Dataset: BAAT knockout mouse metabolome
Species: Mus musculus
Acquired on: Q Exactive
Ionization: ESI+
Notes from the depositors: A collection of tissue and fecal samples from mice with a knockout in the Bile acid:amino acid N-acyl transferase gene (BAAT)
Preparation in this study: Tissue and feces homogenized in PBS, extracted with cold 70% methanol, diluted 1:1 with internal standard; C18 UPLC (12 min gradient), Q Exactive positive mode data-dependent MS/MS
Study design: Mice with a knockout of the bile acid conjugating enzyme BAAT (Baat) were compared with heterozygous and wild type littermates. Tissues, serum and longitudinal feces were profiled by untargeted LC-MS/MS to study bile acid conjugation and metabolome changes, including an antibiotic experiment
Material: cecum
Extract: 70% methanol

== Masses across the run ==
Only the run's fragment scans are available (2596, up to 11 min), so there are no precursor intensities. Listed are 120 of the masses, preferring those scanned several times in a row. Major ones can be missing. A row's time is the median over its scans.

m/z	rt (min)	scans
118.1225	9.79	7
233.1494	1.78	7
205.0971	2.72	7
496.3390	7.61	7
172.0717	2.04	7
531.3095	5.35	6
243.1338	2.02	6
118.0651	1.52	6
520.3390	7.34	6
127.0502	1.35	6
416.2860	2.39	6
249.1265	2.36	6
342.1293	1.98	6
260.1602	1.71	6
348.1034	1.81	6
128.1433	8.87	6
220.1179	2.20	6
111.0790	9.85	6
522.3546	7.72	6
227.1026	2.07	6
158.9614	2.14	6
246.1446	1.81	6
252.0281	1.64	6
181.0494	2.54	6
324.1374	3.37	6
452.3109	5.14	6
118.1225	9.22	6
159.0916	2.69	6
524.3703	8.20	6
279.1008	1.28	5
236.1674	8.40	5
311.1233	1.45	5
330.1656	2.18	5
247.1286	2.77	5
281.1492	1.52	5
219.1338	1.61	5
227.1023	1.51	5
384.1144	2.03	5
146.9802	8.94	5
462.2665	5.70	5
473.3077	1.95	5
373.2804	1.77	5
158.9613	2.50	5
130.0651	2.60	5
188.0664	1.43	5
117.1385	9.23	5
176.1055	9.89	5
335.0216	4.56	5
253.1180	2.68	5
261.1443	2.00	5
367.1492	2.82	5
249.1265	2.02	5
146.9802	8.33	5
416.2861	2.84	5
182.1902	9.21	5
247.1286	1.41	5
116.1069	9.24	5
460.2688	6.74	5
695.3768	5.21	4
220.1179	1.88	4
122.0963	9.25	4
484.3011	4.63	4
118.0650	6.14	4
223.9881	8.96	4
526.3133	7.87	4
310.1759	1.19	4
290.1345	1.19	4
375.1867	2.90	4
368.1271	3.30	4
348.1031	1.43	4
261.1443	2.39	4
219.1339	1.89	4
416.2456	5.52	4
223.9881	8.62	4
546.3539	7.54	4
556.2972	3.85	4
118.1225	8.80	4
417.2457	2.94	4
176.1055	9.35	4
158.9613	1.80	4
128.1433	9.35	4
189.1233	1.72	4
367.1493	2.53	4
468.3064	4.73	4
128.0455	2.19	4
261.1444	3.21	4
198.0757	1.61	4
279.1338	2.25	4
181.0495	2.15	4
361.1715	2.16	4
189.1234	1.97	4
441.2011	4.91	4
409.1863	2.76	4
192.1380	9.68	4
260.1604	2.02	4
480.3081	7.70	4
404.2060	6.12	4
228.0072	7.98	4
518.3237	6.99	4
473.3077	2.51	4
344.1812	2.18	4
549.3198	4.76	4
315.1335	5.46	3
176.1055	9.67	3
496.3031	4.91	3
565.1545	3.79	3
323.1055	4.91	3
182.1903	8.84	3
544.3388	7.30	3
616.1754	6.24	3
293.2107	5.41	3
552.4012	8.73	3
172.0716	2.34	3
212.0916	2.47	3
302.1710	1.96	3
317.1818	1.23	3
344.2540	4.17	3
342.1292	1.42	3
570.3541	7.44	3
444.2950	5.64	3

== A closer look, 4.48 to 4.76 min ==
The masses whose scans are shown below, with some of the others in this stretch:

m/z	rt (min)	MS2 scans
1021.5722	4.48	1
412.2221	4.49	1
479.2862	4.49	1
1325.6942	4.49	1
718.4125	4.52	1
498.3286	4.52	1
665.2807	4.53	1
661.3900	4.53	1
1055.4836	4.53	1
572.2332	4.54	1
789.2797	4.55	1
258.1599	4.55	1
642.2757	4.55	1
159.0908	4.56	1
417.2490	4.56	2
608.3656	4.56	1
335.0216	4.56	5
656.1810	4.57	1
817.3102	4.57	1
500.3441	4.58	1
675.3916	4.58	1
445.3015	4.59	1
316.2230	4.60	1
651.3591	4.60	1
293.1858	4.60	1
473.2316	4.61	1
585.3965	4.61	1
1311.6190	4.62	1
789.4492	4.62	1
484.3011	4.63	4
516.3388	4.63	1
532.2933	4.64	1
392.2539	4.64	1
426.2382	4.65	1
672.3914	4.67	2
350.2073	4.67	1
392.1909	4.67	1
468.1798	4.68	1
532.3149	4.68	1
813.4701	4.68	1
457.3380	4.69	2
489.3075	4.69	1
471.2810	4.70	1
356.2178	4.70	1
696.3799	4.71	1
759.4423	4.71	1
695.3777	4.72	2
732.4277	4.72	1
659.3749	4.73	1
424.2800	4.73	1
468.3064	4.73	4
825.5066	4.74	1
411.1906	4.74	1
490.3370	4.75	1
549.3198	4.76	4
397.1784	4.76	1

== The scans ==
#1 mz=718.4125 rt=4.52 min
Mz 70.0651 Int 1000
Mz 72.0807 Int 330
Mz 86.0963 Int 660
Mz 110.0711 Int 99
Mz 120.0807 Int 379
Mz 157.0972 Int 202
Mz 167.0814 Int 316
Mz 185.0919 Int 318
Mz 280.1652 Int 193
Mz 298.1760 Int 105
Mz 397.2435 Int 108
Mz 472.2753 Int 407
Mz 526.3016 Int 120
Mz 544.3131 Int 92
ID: Ion C35H56N7O9+, likely [M+H]+ of C35H55N7O9; structure open.

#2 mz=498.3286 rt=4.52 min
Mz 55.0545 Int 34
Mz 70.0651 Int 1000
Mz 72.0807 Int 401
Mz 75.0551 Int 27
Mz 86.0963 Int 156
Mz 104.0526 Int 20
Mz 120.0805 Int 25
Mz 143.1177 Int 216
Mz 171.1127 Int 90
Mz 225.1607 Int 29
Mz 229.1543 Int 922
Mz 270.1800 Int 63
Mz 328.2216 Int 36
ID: [M+H]+ of C24H43N5O6; a weak lead is CCC(C)C(N)C(=O)NC(C(=O)N1CCCC1C(=O)NC(C(=O)NC(C)C(=O)O)C(C)C)C(C)C or something close to it. Likely class: Polypeptides.

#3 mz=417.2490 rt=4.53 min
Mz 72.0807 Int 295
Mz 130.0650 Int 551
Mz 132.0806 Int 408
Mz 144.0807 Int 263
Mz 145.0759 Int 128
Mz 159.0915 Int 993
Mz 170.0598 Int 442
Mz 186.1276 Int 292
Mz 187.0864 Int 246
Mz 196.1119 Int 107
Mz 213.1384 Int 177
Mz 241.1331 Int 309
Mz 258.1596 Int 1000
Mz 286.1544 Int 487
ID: [M+H]+ of C22H32N4O4; a weak lead is CCC(C)C(NC(=O)C(NC(=O)C(N)Cc1c[nH]c2ccccc12)C(C)C)C(=O)O or something close to it.
Ranked candidates for C22H32N4O4 [M+H]+:
  CCC(C)C(NC(=O)C(NC(=O)C(N)Cc1c[nH]c2ccccc12)C(C)C)C(=O)O 0.37
  CC(C)CC(NC(=O)C(NC(=O)C(N)Cc1c[nH]c2ccccc12)C(C)C)C(=O)O 0.17
  none of these 0.46

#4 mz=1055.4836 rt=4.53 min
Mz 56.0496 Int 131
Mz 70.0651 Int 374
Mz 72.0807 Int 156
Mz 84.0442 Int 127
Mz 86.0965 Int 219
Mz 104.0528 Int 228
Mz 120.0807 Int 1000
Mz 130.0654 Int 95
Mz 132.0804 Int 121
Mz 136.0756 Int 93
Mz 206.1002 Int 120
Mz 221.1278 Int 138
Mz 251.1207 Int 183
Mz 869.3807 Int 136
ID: Low-mass fragments fit 120.0807 C8H10N+, 86.0965 C5H12N+, 72.0807 C4H10N+, 70.0651 C4H8N+, 56.0496 C3H6N+.

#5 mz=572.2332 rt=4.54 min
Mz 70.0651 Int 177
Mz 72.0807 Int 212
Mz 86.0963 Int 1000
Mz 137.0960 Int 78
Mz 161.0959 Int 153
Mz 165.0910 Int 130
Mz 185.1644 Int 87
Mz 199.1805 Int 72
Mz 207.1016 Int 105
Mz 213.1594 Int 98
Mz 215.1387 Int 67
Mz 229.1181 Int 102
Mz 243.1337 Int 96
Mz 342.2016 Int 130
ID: Ion formula C26H38NO13+; adduct and structure open. A better scan would help confirm this.

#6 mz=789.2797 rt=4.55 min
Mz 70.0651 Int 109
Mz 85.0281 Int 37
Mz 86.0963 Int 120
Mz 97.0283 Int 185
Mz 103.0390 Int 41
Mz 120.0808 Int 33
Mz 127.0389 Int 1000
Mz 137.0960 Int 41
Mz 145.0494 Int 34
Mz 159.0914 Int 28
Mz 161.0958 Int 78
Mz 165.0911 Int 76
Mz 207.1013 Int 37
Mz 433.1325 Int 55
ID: Low-mass fragments fit 165.0911 C10H13O2+, 127.0389 C6H7O3+, 97.0283 C5H5O2+, 86.0963 C5H12N+, 70.0651 C4H8N+.

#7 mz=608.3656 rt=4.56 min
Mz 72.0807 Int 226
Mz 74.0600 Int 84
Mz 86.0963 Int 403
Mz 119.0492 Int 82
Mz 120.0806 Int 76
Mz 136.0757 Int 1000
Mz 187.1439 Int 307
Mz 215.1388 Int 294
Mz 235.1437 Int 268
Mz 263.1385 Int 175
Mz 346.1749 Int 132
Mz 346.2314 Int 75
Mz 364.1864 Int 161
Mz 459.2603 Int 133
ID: Ion C30H50N5O8+, likely [M+H]+ of C30H49N5O8; structure open. Likely class: Carboxylic acids and derivatives.

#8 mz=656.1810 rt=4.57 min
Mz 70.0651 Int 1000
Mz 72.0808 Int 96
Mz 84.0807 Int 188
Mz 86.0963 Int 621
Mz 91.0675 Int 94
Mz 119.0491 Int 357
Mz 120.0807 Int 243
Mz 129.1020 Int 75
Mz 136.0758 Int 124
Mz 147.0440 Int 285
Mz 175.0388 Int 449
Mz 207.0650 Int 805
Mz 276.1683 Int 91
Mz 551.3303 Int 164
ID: Best ion formula, uncertain: C28H34NO17+. A better scan would help confirm this.

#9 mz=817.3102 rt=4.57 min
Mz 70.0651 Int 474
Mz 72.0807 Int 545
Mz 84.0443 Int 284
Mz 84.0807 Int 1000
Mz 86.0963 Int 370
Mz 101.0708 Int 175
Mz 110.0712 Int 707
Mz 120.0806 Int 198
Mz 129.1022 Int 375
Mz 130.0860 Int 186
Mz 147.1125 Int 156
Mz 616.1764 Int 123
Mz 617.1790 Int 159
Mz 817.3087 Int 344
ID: Low-mass fragments fit 129.1022 C6H13N2O+, 110.0712 C5H8N3+, 84.0807 C5H10N+, 72.0807 C4H10N+, 70.0651 C4H8N+.

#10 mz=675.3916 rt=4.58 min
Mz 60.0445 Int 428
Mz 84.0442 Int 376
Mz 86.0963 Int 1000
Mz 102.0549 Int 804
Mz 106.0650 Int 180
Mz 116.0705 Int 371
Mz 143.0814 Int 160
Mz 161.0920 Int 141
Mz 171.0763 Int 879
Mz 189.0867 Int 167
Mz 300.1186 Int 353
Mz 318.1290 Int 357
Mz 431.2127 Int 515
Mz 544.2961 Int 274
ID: Ion C30H55N6O11+, likely [M+H]+ of C30H54N6O11; structure open. Likely class: Carboxylic acids and derivatives.

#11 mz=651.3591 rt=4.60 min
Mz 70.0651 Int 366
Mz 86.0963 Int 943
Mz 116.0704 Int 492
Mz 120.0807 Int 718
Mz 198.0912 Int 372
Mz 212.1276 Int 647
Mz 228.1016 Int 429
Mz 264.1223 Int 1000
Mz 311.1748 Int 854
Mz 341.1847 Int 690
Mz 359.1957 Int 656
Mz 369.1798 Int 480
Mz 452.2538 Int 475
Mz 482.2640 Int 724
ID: Best ion formula, uncertain: C32H51N4O10+.

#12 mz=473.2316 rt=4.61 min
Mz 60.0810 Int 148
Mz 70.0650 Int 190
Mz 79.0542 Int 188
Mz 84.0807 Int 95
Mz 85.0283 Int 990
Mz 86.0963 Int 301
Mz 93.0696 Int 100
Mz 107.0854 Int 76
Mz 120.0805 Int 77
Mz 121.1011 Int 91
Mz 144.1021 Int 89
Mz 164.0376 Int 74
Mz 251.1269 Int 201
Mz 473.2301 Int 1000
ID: Best ion formula, uncertain: C22H37N2O7S+. A better scan would help confirm this.

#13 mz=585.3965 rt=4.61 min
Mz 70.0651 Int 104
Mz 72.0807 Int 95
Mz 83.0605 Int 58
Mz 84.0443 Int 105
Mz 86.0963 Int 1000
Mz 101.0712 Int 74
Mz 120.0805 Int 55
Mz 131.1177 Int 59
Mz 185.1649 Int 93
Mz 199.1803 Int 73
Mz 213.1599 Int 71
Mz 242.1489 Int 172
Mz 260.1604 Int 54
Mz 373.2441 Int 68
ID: [M+H]+ of C28H52N6O7; a weak lead is CC(C)CC(N)C(=O)NC(C(=O)NC(CCC(N)=O)C(=O)NC(CC(C)C)C(=O)NC(CC(C)C)C(=O)O)C(C)C or something close to it.

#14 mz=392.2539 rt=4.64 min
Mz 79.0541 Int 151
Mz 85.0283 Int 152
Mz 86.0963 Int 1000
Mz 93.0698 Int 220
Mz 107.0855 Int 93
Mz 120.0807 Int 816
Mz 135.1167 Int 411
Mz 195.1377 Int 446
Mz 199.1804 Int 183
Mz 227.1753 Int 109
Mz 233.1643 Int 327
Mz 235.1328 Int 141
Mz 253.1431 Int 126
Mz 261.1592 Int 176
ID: Ion C21H34N3O4+, likely [M+H]+ of C21H33N3O4; structure open. A better scan would help confirm this.
Ranked candidates for C21H33N3O4 [M+H]+:
  Ile-Phe-Ile, CCC(C)C(N)C(=O)NC(Cc1ccccc1)C(=O)NC(C(=O)O)C(C)CC 0.08
  Leu-Phe-Ile, CCC(C)C(NC(=O)C(Cc1ccccc1)NC(=O)C(N)CC(C)C)C(=O)O 0.06
  Leu-Phe-Leu, CC(C)CC(N)C(=O)NC(Cc1ccccc1)C(=O)NC(CC(C)C)C(=O)O 0.04
  none of these 0.82

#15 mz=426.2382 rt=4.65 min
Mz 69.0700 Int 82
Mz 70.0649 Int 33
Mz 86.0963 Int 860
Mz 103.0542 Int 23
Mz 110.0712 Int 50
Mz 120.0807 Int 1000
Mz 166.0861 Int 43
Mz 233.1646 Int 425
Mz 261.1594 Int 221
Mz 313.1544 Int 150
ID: Ion C24H32N3O4+, likely [M+H]+ of C24H31N3O4; structure open. Likely class: Polypeptides.
Ranked candidates for C24H31N3O4 [M+H]+:
  Phe-Leu-Phe, CC(C)CC(NC(=O)C(N)Cc1ccccc1)C(=O)NC(Cc1ccccc1)C(=O)O 0.25
  Leu-Phe-Phe, CC(C)CC(N)C(=O)NC(Cc1ccccc1)C(=O)NC(Cc1ccccc1)C(=O)O 0.14
  Phe-Phe-Leu, CC(C)CC(NC(=O)C(Cc1ccccc1)NC(=O)C(N)Cc1ccccc1)C(=O)O 0.04
  Phe-Ile-Phe, CCC(C)C(NC(=O)C(N)Cc1ccccc1)C(=O)NC(Cc1ccccc1)C(=O)O 0.03
  none of these 0.54

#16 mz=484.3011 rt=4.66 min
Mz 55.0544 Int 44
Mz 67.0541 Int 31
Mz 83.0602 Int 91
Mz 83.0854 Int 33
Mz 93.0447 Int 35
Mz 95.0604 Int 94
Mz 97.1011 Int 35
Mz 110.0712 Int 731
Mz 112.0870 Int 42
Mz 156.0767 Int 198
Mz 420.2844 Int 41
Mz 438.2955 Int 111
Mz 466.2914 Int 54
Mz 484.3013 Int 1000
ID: Losses from the precursor: CH2O2 to 438.2955. Ion C24H42N3O7+, likely [M+H]+ of C24H41N3O7; structure open. Likely class: Carboxylic acids and derivatives. A better scan would help confirm this.

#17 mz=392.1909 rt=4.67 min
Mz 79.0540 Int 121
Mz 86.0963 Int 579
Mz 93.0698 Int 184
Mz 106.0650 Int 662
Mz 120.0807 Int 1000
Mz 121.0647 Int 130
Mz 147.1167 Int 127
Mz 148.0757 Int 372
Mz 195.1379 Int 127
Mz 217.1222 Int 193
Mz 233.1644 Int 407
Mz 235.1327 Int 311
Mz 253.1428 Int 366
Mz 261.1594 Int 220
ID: Best ion formula, uncertain: C17H30NO9+.

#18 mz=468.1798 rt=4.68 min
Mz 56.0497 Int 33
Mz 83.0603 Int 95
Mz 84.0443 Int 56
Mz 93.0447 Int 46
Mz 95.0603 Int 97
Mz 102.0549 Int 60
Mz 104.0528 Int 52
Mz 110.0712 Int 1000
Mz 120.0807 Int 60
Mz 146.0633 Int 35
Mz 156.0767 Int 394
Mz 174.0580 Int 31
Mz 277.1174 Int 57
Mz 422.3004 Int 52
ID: Ion C21H30N3O7S+, likely [M+H]+ of C21H29N3O7S; structure open. A better scan would help confirm this.
Ranked candidates for C21H29N3O7S [M+H]+:
  CSCCC(NC(C)=O)C(=O)NC(CCC(=O)O)C(=O)NC(Cc1ccccc1)C(=O)O (in silico) 0.16
  none of these 0.84

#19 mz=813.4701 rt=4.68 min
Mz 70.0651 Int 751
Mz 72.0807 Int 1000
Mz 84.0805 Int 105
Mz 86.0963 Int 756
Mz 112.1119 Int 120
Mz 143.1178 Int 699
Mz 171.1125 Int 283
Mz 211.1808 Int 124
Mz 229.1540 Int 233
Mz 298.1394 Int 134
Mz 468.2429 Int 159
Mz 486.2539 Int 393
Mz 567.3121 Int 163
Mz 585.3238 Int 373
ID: Ion C37H65N8O12+, likely [M+H]+ of C37H64N8O12; structure open.

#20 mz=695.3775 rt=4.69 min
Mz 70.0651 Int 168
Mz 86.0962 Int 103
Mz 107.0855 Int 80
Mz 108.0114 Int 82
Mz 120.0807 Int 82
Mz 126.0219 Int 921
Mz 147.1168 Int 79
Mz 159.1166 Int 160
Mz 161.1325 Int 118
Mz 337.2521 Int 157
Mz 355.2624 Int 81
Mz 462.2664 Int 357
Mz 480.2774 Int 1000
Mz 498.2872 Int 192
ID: Ion C32H59N2O12S+, likely [M+NH4]+ of C32H55NO12S; structure open.

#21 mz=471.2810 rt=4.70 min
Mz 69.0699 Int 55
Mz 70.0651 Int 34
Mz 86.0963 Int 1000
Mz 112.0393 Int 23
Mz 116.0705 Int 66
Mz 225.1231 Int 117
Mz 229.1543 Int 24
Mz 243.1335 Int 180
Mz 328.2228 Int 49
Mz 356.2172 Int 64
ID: Ion C22H39N4O7+, likely [M+H]+ of C22H38N4O7; structure open.

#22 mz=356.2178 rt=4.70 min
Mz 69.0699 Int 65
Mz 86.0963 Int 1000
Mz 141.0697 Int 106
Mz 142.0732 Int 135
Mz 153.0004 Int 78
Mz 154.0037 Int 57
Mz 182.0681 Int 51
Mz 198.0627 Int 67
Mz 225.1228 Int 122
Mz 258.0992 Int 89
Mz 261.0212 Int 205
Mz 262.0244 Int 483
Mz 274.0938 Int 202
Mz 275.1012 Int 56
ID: Best ion formula, uncertain: C17H30N3O5+. This ion alone may not settle the call.

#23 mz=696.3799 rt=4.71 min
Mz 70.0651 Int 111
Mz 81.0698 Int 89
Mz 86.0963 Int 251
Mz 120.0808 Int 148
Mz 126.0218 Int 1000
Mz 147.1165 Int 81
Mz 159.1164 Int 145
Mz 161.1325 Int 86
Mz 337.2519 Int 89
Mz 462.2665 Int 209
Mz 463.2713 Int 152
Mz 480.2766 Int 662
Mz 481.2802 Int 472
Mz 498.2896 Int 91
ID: Low-mass fragments fit 159.1164 C12H15+, 120.0808 C8H10N+, 86.0963 C5H12N+, 81.0698 C6H9+, 70.0651 C4H8N+.

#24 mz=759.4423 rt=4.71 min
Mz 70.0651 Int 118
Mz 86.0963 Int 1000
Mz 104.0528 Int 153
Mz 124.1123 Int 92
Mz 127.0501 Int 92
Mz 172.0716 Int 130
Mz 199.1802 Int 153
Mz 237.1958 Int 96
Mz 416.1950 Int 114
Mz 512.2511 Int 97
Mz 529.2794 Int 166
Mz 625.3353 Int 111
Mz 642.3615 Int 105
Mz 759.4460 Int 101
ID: Low-mass fragments fit 172.0716 C6H10N3O3+, 127.0501 C5H7N2O2+, 124.1123 C8H14N+, 86.0963 C5H12N+, 70.0651 C4H8N+. Candidate ion formulas, none certain: C41H63N2O11+ 0.09.

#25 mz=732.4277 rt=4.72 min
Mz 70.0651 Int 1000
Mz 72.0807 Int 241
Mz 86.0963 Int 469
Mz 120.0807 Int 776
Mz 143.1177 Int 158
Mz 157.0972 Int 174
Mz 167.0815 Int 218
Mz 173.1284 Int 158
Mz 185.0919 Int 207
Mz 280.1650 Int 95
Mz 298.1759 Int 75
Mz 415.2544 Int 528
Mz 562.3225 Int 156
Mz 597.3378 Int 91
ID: Ion C36H58N7O9+, likely [M+H]+ of C36H57N7O9; structure open.

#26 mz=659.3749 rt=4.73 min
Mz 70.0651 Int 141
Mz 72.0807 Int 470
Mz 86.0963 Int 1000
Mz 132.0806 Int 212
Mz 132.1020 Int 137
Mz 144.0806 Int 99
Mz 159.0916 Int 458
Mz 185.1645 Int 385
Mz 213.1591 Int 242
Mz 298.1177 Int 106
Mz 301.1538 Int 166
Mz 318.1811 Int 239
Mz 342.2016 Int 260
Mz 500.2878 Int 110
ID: Ion C33H51N6O8+, likely [M+H]+ of C33H50N6O8; structure open.

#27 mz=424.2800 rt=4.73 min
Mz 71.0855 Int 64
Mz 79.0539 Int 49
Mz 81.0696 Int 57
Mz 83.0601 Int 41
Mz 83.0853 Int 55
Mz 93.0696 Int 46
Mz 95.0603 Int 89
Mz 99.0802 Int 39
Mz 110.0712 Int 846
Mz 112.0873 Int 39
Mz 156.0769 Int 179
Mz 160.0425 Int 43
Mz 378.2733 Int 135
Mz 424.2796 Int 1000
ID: Ion C22H38N3O5+, likely [M+H]+ of C22H37N3O5; structure open. Likely class: Carboxylic acids and derivatives.
Ranked candidates for C22H37N3O5 [M+H]+:
  O=C(O)CCCCCCCCCCCCCCC(=O)NC(Cc1cnc[nH]1)C(=O)O (in silico) 0.18
  none of these 0.82

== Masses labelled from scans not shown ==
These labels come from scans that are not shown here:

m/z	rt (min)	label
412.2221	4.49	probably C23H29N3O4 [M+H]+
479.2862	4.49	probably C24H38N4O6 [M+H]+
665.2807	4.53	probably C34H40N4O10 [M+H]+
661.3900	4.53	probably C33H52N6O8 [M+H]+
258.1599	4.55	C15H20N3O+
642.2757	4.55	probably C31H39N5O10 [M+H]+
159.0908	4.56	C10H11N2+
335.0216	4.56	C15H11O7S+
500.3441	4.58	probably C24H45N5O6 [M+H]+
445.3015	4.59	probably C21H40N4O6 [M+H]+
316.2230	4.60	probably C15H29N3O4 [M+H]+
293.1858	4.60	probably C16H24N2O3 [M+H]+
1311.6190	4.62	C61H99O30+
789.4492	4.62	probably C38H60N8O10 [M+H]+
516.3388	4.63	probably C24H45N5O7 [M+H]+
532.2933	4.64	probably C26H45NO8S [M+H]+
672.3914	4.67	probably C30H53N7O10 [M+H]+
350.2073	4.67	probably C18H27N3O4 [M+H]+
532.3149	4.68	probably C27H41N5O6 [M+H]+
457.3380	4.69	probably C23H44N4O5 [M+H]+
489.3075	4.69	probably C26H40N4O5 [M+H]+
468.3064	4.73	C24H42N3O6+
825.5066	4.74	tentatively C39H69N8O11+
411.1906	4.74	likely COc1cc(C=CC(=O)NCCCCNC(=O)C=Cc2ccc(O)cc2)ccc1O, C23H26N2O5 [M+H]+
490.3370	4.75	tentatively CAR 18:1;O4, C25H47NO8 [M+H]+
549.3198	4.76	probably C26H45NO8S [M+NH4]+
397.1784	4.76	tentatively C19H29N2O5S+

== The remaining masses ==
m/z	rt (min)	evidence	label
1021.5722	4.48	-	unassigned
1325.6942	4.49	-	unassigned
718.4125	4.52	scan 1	probably C35H55N7O9 [M+H]+
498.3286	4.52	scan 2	tentatively CCC(C)C(N)C(=O)NC(C(=O)N1CCCC1C(=O)NC(C(=O)NC(C)C(=O)O)C(C)C)C(C)C or an isomer, C24H43N5O6 [M+H]+
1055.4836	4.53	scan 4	unassigned
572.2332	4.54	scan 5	probably C26H38NO13+
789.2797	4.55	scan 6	unassigned
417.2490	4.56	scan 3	tentatively CCC(C)C(NC(=O)C(NC(=O)C(N)Cc1c[nH]c2ccccc12)C(C)C)C(=O)O or an isomer, C22H32N4O4 [M+H]+
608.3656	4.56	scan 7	probably C30H49N5O8 [M+H]+
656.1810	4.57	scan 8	tentatively C28H34NO17+
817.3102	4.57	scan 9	unassigned
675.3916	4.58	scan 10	probably C30H54N6O11 [M+H]+
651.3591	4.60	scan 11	tentatively C32H51N4O10+
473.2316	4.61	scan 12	tentatively C22H37N2O7S+
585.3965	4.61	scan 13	tentatively CC(C)CC(N)C(=O)NC(C(=O)NC(CCC(N)=O)C(=O)NC(CC(C)C)C(=O)NC(CC(C)C)C(=O)O)C(C)C or an isomer, C28H52N6O7 [M+H]+
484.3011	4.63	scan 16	probably C24H41N3O7 [M+H]+
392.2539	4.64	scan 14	probably C21H33N3O4 [M+H]+
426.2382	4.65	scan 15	probably C24H31N3O4 [M+H]+
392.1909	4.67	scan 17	tentatively C17H30NO9+
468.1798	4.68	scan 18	probably C21H29N3O7S [M+H]+
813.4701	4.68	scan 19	probably C37H64N8O12 [M+H]+
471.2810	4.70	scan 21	probably C22H38N4O7 [M+H]+
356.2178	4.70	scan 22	tentatively C17H30N3O5+
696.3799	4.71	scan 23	unassigned
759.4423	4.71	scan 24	unassigned
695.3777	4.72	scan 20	probably C32H55NO12S [M+NH4]+
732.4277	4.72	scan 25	probably C36H57N7O9 [M+H]+
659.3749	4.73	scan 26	probably C33H50N6O8 [M+H]+
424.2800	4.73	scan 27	probably C22H37N3O5 [M+H]+